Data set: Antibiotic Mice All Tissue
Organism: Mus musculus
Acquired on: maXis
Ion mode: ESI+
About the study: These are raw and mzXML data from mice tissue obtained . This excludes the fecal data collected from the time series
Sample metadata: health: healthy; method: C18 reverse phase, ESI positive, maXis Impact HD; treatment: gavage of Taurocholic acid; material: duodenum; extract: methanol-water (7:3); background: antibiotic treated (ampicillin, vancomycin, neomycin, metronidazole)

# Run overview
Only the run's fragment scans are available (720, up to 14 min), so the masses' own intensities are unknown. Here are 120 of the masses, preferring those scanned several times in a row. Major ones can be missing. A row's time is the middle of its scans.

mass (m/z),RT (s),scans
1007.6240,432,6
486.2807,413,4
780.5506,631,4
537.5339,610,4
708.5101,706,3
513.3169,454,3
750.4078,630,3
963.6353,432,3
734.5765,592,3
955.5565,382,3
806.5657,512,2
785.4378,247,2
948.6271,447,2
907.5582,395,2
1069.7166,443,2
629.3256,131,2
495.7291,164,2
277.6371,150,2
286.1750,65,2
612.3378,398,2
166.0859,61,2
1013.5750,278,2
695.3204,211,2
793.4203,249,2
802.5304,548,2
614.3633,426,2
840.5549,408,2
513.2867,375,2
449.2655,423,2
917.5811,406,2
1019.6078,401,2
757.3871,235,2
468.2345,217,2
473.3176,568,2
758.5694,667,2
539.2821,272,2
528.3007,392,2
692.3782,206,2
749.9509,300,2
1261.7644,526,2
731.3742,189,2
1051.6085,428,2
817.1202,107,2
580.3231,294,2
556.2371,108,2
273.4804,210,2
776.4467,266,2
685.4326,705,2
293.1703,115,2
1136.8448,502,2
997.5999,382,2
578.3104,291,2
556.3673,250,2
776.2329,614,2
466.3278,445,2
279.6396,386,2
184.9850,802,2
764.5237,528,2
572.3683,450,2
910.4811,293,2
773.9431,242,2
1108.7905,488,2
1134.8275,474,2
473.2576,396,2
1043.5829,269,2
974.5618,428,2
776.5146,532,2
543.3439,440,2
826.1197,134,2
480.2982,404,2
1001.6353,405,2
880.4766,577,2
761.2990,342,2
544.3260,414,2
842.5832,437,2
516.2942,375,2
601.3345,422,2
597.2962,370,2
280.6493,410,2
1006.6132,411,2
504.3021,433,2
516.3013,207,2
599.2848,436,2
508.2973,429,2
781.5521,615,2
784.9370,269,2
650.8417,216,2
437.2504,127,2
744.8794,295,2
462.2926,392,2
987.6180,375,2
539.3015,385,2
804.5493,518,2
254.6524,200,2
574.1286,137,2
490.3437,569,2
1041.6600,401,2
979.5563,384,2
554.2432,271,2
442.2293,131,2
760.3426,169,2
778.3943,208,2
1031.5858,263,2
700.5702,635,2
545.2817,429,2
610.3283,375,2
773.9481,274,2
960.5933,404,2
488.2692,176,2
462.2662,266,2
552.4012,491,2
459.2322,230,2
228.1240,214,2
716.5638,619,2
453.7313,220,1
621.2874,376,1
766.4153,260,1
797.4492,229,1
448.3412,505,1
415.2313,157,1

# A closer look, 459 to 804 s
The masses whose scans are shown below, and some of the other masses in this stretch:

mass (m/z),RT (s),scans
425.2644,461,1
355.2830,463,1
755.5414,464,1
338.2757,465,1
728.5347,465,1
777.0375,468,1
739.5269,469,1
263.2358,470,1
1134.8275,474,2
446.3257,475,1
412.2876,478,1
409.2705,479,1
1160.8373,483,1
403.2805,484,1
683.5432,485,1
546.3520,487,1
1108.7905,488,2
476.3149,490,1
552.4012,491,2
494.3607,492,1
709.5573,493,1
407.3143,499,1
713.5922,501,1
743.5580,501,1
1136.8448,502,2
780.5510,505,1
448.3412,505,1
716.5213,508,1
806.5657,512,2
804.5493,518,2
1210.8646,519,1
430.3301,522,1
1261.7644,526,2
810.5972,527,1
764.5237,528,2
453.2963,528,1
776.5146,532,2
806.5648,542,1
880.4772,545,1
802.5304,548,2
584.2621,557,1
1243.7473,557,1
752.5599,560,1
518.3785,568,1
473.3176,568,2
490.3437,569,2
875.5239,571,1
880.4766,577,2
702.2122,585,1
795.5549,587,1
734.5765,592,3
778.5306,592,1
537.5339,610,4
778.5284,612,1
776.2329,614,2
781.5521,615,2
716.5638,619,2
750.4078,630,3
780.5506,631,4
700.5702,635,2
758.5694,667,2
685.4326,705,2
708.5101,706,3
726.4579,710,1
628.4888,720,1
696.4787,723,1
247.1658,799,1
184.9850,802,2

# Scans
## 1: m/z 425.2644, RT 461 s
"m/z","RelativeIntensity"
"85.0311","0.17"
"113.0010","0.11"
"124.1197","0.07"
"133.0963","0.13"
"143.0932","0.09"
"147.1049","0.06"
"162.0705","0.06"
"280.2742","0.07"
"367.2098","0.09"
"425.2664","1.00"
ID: Ion formula probably C20H42O7P+. This scan alone may not settle the call.

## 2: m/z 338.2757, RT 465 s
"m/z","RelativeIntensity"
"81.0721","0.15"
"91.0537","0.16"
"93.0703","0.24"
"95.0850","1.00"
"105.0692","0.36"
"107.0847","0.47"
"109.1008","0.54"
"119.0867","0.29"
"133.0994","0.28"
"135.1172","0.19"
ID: Fragments with one fitting formula: 135.1172 C10H15+, 109.1008 C8H13+, 107.0847 C8H11+, 105.0692 C8H9+, 95.0850 C7H11+, 93.0703 C7H9+, 91.0537 C7H7+.

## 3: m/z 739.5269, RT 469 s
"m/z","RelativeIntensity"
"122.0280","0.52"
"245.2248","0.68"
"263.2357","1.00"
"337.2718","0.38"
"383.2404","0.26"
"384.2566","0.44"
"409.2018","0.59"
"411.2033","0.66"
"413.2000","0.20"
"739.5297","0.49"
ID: Likely formula C42H77O9P ([M+H-H2O]+, ion C42H76O8P+). (p = 0.76).
Peak formulas, by exact mass:
245.2248 C18H29+
263.2357 C18H31O+
337.2718 C21H37O3+
739.5297 C42H76O8P+ precursor
Candidates for C42H75O8P [M+H]+, with the chance of each:
CCCCCC=CCC=CCCCCCCCC(=O)OCC(COP(=O)(O)OCCC)OC(=O)CCCCCCCC=CCC=CCCCCC 16%
CCCCCC=CCC=CCCCCCCCC(=O)OCC(COP(=O)(O)OCC)OC(=O)CCCCCCCC=CCC=CCCCCCC 4%
something else 80%

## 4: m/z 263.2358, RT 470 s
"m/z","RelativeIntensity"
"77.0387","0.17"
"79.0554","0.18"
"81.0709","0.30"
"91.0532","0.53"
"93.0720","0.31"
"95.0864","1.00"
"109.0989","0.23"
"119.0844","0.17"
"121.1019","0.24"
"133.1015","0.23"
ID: Fragments with one fitting formula: 133.1015 C10H13+, 121.1019 C9H13+, 95.0864 C7H11+, 77.0387 C6H5+.

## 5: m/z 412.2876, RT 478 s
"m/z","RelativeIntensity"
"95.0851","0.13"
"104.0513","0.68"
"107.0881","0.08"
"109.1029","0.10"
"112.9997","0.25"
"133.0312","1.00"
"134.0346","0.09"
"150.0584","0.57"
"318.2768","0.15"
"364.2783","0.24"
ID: Probably FA 18:2 amide of methionine, C23H41NO3S, as [M+H]+. (p = 0.78).
Peak formulas, by exact mass:
95.0851 C7H11+
133.0312 C5H9O2S+
150.0584 C5H12NO2S+
318.2768 C21H36NO+

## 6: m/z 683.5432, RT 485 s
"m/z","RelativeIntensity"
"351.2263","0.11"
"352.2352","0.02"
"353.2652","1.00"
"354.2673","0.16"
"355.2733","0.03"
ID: Composition C38H76NaO8+; not identified further. This scan alone may not settle the call. (p = 0.90)

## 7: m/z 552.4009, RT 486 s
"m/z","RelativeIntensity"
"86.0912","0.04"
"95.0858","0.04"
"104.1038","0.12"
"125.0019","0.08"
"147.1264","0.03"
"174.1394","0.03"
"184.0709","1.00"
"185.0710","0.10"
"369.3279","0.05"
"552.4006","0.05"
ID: Composition C28H59NO7P+; not identified further. This scan alone may not settle the call.

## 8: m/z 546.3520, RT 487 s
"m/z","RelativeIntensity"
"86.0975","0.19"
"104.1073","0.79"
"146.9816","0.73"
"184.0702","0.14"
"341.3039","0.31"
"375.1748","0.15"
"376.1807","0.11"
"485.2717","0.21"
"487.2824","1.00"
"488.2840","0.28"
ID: Tentatively the lipid LPC 18:0 (C26H54NO7P, [M+Na]+). (p = 0.52).
Peak formulas, by exact mass:
104.1073 C5H14NO+
146.9816 C2H5NaO4P+
341.3039 C21H41O3+

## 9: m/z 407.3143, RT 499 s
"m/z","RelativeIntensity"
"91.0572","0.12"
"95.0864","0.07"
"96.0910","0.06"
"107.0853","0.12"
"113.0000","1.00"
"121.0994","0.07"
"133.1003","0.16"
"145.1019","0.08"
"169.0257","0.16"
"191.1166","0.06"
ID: Fragments with one fitting formula: 145.1019 C11H13+, 133.1003 C10H13+, 107.0853 C8H11+, 95.0864 C7H11+.

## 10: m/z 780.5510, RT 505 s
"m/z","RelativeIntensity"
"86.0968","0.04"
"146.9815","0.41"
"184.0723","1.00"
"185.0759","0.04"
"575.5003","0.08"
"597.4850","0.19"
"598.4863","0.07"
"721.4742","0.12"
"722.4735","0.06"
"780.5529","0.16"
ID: Ion formula probably C42H80NNaO8P+. (p = 0.62).
Peak formulas, by exact mass:
146.9815 C2H5NaO4P+
721.4742 C39H71NaO8P+
722.4735 C38H70NNaO8P+
780.5529 C42H80NNaO8P+ precursor

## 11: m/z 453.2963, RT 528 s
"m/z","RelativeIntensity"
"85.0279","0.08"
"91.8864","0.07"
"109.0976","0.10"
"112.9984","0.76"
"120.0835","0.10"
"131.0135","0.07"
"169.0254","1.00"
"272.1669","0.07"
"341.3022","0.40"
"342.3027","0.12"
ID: [M+H]+ of C22H45O7P; a weak lead is CCCCCCCCCCCCCCCCCC(=O)OCC(O)COP(=O)(O)OC or something close to it. (p = 0.66).
Peak formulas, by exact mass:
85.0279 C4H5O2+
112.9984 CH6O4P+
169.0254 C4H10O5P+
341.3022 C21H41O3+

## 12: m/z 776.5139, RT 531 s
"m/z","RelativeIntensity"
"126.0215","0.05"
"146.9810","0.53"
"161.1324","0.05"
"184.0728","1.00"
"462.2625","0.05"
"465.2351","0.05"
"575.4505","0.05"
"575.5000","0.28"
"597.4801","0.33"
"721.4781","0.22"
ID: Tentatively the lipid PC 36:7 (C44H74NO8P, [M+H]+). (p = 0.57).
Peak formulas, by exact mass:
161.1324 C12H17+
184.0728 C5H15NO4P+
462.2625 C22H41NO7P+
575.5000 C37H67O4+
721.4781 C41H70O8P+

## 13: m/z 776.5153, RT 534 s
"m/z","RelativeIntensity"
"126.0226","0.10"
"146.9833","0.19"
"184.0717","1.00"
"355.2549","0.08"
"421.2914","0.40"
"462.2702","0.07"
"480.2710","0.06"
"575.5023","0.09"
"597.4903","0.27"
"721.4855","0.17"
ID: Tentatively the lipid PC 36:6;O (C44H76NO9P, [M+H-H2O]+). This scan alone may not settle the call. (p = 0.51).
Peak formulas, by exact mass:
146.9833 C4H4O4P+
184.0717 C5H15NO4P+
421.2914 C25H41O5+
480.2710 C22H43NO8P+
575.5023 C37H67O4+

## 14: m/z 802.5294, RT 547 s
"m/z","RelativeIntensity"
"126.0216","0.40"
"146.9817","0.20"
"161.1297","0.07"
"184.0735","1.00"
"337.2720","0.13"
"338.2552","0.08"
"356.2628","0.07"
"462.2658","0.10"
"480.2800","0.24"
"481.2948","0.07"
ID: Not annotated.

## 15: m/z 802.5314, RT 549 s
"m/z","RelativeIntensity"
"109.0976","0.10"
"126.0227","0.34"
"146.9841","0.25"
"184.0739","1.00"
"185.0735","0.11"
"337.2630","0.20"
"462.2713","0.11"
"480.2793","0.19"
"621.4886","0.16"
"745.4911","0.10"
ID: Ion formula probably C46H77NO8P+. This scan alone may not settle the call. (p = 0.52).
Peak formulas, by exact mass:
146.9841 C4H4O4P+
480.2793 C30H41O3P+•

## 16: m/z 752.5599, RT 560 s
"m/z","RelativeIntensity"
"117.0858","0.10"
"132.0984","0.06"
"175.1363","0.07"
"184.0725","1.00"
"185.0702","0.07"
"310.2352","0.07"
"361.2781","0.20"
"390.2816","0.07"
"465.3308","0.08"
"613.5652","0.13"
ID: Ion formula probably C43H79NO7P+. (p = 0.58).
Peak formulas, by exact mass:
184.0725 C5H15NO4P+
310.2352 C18H32NO3+
465.3308 C24H50O6P+

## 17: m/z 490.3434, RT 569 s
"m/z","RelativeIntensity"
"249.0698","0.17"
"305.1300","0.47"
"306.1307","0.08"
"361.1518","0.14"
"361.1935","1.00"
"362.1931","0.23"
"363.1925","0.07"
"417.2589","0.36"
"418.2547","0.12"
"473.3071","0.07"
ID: Ion formula probably C29H49NO3P+. (p = 0.52).
Peak formulas, by exact mass:
305.1300 C17H22O3P+
361.1935 C21H30O3P+
Candidates for C29H45O3P [M+NH4]+, with the chance of each:
CC(C)(C)c1ccc(OP(C)(=O)Oc2ccc(C(C)(C)C)cc2C(C)(C)C)c(C(C)(C)C)c1 24%
bis(2,4-ditert-butylphenyl) methyl phosphite, COP(Oc1ccc(C(C)(C)C)cc1C(C)(C)C)Oc1ccc(C(C)(C)C)cc1C(C)(C)C 7%
something else 69%

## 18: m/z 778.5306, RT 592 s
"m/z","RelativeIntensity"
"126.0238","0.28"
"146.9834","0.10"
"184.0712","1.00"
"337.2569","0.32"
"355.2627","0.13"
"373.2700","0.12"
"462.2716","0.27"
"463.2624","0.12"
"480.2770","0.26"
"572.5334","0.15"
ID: Ion formula probably C44H77NO8P+. This scan alone may not settle the call.

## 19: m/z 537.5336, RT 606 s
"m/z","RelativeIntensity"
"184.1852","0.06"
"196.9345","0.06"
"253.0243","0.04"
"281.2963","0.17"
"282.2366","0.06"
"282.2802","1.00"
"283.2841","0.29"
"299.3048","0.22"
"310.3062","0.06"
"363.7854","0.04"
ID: [M+H]+ of C34H68N2O2; a weak lead is N-[2-(hexadecanoylamino)ethyl]hexadecanamide, CCCCCCCCCCCCCCCC(=O)NCCNC(=O)CCCCCCCCCCCCCCC or something close to it. (p = 0.67).
Peak formulas, by exact mass:
281.2963 C18H37N2+
282.2802 C18H36NO+
299.3048 C18H39N2O+

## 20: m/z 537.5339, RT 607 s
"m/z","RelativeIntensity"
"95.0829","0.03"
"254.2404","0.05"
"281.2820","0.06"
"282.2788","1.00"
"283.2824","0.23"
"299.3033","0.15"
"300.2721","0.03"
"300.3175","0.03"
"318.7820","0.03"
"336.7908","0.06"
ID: [M+H]+ of C34H68N2O2; a weak lead is N-[2-(hexadecanoylamino)ethyl]hexadecanamide, CCCCCCCCCCCCCCCC(=O)NCCNC(=O)CCCCCCCCCCCCCCC or something close to it. This scan alone may not settle the call. (p = 0.59).
Peak formulas, by exact mass:
281.2820 C19H37O+
282.2788 C18H36NO+
299.3033 C18H39N2O+

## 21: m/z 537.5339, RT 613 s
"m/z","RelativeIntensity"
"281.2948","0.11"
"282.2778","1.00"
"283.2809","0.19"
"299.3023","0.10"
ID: [M+H]+ of C34H68N2O2; a weak lead is N-[2-(hexadecanoylamino)ethyl]hexadecanamide, CCCCCCCCCCCCCCCC(=O)NCCNC(=O)CCCCCCCCCCCCCCC or something close to it. (p = 0.68).
Peak formulas, by exact mass:
281.2948 C18H37N2+
282.2778 C18H36NO+

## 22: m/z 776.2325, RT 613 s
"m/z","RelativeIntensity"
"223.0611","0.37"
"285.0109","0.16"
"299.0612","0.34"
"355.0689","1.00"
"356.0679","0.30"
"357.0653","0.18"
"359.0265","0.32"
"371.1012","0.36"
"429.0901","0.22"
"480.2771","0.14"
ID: Likely siloxane background ion. (p = 0.95)

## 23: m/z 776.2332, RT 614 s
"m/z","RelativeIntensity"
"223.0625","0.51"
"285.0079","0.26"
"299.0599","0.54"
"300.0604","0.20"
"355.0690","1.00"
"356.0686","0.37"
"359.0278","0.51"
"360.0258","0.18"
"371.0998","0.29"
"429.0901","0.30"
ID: Likely siloxane background ion. (p = 0.95)

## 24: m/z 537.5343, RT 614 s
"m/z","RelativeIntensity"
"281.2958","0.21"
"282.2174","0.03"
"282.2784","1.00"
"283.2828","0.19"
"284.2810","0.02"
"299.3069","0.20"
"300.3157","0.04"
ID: [M+H]+ of C34H68N2O2; a weak lead is N-[2-(hexadecanoylamino)ethyl]hexadecanamide, CCCCCCCCCCCCCCCC(=O)NCCNC(=O)CCCCCCCCCCCCCCC or something close to it. (p = 0.68).
Peak formulas, by exact mass:
281.2958 C18H37N2+
282.2784 C18H36NO+
299.3069 C18H39N2O+

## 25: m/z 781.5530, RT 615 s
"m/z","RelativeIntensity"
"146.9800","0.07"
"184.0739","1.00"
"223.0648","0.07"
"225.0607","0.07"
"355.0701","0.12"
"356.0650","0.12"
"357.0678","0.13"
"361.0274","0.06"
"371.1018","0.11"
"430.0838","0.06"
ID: Tentatively the lipid PC 36:5 (C44H78NO8P, [M+H]+). The selected precursor is its M+1 isotope peak. (p = 0.64)

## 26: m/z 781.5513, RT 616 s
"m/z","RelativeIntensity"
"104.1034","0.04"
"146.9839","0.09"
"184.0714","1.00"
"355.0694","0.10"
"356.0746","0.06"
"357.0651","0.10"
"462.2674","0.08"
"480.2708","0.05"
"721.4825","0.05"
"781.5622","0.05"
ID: Ion formula probably C44H79NO8P+. The selected precursor is its M+1 isotope peak. (p = 0.58)

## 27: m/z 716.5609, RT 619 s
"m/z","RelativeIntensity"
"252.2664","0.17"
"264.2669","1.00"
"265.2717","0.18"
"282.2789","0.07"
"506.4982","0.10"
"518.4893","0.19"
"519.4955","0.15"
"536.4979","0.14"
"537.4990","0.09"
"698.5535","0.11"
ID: Tentatively the lipid HexCer 34:1;O3 (C40H77NO9, [M+H]+). (p = 0.70).
Peak formulas, by exact mass:
252.2664 C17H34N+
264.2669 C18H34N+
282.2789 C18H36NO+
518.4893 C34H64NO2+
537.4990 C38H65O+
698.5535 C40H76NO8+

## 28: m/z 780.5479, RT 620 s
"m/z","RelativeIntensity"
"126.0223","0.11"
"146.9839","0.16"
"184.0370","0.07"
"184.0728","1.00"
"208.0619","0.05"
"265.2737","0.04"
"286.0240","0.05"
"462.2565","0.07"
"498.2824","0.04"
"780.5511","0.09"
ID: Likely formula C44H78NO8P ([M+H]+, ion C44H79NO8P+). (p = 0.84). Class: Glycerophospholipids.
Peak formulas, by exact mass:
146.9839 C4H4O4P+
184.0370 C4H11NO5P+
184.0728 C5H15NO4P+
286.0240 C14H9NO4P+
780.5511 C44H79NO8P+ precursor

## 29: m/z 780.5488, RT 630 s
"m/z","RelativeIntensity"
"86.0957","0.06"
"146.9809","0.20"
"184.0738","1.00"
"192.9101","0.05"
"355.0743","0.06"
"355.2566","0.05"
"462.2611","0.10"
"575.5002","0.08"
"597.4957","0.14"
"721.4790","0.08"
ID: Likely formula C44H78NO8P ([M+H]+, ion C44H79NO8P+). (p = 0.86). Class: Glycerophospholipids. This scan alone may not settle the call.
Peak formulas, by exact mass:
86.0957 C5H12N+
184.0738 C5H15NO4P+
462.2611 C22H41NO7P+
575.5002 C37H67O4+
597.4957 C36H70O4P+
721.4790 C41H70O8P+

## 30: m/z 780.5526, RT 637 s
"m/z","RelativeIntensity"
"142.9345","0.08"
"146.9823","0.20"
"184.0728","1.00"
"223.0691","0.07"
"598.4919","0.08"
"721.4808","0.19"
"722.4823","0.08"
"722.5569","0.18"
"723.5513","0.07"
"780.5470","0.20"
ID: Ion formula probably C42H80NNaO8P+. (p = 0.62).
Peak formulas, by exact mass:
146.9823 C2H5NaO4P+
223.0691 C6H17NaO5P+
721.4808 C39H71NaO8P+
780.5470 C42H80NNaO8P+ precursor

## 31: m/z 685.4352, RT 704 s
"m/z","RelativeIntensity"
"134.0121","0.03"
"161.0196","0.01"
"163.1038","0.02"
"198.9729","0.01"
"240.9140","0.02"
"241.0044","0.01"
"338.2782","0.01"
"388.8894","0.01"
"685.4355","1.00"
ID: Ion formula probably C42H63NaO4P+. Another ion of the same compound would help confirm this.

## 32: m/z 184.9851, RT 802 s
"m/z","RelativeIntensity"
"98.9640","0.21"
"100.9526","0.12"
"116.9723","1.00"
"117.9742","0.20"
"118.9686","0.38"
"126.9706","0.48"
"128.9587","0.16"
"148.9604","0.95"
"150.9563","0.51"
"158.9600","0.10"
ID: Likely inorganic or metal-containing ion. (p = 0.80)

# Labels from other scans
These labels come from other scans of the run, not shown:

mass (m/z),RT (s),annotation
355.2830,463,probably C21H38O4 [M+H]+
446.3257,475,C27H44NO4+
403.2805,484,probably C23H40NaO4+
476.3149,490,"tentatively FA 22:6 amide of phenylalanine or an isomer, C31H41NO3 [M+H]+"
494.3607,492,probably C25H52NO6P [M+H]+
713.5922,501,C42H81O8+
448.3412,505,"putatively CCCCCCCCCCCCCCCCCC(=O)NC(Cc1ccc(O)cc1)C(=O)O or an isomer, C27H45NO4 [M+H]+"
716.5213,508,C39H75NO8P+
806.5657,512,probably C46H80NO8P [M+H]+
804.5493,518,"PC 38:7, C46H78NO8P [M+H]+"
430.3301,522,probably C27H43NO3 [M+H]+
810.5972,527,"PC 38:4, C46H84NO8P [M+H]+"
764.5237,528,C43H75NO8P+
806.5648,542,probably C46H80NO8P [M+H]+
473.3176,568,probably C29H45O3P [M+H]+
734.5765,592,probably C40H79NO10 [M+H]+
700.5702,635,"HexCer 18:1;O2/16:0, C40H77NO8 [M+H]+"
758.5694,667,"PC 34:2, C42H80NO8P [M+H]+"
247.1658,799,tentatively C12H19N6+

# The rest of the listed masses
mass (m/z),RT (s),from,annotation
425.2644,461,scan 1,tentatively C20H42O7P+
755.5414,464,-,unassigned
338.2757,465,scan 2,unassigned
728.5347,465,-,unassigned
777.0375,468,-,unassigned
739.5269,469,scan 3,probably C42H77O9P [M+H-H2O]+
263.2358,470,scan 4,unassigned
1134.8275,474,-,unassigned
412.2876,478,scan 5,"likely FA 18:2 amide of methionine, C23H41NO3S [M+H]+"
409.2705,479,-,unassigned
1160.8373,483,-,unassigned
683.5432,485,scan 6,probably C38H76NaO8+
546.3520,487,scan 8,"tentatively LPC 18:0, C26H54NO7P [M+Na]+"
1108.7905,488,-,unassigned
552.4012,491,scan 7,probably C28H59NO7P+
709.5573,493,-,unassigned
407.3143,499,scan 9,unassigned
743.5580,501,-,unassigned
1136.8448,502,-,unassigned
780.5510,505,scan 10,tentatively C42H80NNaO8P+
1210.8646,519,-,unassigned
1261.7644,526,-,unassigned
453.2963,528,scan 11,"tentatively CCCCCCCCCCCCCCCCCC(=O)OCC(O)COP(=O)(O)OC or an isomer, C22H45O7P [M+H]+"
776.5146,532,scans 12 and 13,"tentatively PC 36:7, C44H74NO8P [M+H]+"
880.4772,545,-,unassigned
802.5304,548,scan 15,tentatively C46H77NO8P+
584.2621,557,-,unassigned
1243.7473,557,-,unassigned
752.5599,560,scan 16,tentatively C43H79NO7P+
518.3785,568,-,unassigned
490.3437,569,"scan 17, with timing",probably [M+NH4]+ of the molecule that gives 473.3176 (C29H45O3P)
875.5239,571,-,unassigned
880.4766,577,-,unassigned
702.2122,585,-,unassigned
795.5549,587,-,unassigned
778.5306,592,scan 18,tentatively C44H77NO8P+
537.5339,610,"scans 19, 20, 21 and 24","tentatively N-[2-(hexadecanoylamino)ethyl]hexadecanamide or an isomer, C34H68N2O2 [M+H]+, usually a lab contaminant"
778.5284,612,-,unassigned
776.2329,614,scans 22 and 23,probably a siloxane background ion
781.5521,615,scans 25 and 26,perhaps an isotope peak of C44H79NO8P+
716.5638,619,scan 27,"tentatively HexCer 34:1;O3, C40H77NO9 [M+H]+"
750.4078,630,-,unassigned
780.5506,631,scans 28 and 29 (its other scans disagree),probably C44H78NO8P [M+H]+
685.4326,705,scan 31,tentatively C42H63NaO4P+
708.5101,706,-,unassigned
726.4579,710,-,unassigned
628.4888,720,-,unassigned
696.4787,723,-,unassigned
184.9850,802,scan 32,probably an inorganic or metal-containing ion

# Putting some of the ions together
- At 568 s, 2 masses probably come from one molecule, C29H45O3P: 473.3176 [M+H]+ and 490.3437 [M+NH4]+.